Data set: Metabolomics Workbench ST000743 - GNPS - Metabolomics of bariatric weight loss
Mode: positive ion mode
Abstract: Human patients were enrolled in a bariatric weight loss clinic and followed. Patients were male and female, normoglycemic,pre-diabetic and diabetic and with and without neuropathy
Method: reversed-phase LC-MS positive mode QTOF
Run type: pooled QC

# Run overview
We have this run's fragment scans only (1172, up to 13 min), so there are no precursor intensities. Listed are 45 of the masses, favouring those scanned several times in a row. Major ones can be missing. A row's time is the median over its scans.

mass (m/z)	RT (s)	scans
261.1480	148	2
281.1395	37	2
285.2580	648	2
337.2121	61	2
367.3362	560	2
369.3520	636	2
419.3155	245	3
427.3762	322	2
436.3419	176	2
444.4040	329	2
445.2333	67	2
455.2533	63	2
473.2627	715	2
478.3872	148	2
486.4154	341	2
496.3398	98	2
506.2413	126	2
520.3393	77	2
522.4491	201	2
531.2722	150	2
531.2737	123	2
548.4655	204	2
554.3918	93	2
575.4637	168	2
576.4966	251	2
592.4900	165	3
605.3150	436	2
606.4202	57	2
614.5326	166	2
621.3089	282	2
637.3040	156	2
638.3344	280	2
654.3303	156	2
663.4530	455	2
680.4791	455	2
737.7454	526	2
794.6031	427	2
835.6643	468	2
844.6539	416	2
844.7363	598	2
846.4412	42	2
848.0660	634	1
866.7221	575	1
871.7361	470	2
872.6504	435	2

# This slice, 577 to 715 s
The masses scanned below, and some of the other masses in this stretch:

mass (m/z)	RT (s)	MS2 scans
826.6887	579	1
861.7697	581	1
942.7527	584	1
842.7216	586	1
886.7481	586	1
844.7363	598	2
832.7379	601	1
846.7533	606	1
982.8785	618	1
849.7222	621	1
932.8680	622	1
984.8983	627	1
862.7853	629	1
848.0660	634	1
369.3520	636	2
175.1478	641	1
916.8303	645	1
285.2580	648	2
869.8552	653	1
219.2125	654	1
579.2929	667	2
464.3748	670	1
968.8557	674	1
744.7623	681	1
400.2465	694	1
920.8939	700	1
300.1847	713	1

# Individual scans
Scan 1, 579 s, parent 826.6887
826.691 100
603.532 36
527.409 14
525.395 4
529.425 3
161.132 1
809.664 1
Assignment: Ion formula probably C52H92NO6+.
Peak formulas, by exact mass:
- m/z 161.132 C12H17+
- m/z 525.395 C34H53O4+
- m/z 527.409 C34H55O4+
- m/z 529.425 C34H57O4+
- m/z 603.532 C39H71O4+
- m/z 826.691 C52H92NO6+ (precursor)

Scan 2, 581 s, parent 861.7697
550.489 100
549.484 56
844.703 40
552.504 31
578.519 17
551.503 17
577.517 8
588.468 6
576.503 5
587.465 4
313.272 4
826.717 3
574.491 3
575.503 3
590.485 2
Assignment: Ion formula probably C54H102NO6+. The selected precursor is its M+1 isotope peak.

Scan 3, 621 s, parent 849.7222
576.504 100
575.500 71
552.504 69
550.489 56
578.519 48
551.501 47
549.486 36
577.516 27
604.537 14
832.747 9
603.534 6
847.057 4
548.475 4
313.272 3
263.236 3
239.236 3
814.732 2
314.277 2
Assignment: Ion formula probably C52H97O8+.

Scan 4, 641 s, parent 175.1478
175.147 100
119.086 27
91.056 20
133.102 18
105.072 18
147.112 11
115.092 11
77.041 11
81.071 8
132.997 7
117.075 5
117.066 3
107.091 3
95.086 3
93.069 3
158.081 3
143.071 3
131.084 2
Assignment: Ion formula probably C13H19+. The call may need more than this one scan.

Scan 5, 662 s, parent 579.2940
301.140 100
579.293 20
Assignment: Ion formula probably C32H44NaO8+. This scan alone may not settle the call. Confidence 0.79.
Peak formulas, by exact mass:
- m/z 301.140 C16H22NaO4+
- m/z 579.293 C32H44NaO8+ (precursor)

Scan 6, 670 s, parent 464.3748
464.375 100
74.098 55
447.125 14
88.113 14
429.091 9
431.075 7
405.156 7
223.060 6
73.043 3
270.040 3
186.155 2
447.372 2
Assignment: Ion formula probably C28H50NO4+. This scan alone may not settle the call.

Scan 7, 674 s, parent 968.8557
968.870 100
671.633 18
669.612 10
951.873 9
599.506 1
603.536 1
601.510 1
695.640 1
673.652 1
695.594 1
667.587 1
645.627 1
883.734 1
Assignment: Ion formula probably C60H115NNaO6+. This ion alone may not settle the call. Confidence 0.82.
Peak formulas, by exact mass:
- m/z 603.536 C39H71O4+
- m/z 669.612 C43H82NaO3+
- m/z 968.870 C60H115NNaO6+ (precursor)

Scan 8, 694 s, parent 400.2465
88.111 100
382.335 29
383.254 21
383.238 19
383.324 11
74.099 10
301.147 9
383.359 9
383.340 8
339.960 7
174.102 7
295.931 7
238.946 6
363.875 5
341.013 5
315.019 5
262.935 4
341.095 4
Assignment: By mass alone: 174.102 C10H12N3+, 88.111 C5H14N+. Formula: undetermined. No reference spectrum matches.

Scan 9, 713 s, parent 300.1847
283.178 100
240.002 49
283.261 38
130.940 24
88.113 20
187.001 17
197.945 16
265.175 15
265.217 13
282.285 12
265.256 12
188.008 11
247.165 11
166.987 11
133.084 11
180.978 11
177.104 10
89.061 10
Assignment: By mass alone: 88.113 C5H14N+. Formula: undetermined. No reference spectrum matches.

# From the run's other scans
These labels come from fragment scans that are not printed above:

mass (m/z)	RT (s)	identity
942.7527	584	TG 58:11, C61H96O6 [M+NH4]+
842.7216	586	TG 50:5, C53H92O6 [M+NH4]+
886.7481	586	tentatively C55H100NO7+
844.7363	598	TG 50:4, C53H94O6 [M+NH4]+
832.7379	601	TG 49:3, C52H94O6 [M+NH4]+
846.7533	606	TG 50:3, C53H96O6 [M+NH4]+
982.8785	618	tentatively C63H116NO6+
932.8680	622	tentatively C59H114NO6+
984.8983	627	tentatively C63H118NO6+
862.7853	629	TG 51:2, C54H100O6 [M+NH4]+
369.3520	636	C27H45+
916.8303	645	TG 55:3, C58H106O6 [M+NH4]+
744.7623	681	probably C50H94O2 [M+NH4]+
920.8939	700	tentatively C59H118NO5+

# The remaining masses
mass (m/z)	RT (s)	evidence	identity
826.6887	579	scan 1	tentatively C52H92NO6+
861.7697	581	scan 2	perhaps an isotope peak of C54H102NO6+
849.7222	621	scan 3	tentatively C52H97O8+
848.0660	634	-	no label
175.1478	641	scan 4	tentatively C13H19+
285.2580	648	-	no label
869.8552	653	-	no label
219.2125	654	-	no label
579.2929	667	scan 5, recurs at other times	tentatively C32H44NaO8+ (perhaps background, or a peak's tail)
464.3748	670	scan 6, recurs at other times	tentatively C28H50NO4+ (perhaps background, or a peak's tail)
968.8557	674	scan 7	tentatively C60H115NNaO6+
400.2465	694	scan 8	no label
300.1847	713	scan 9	no label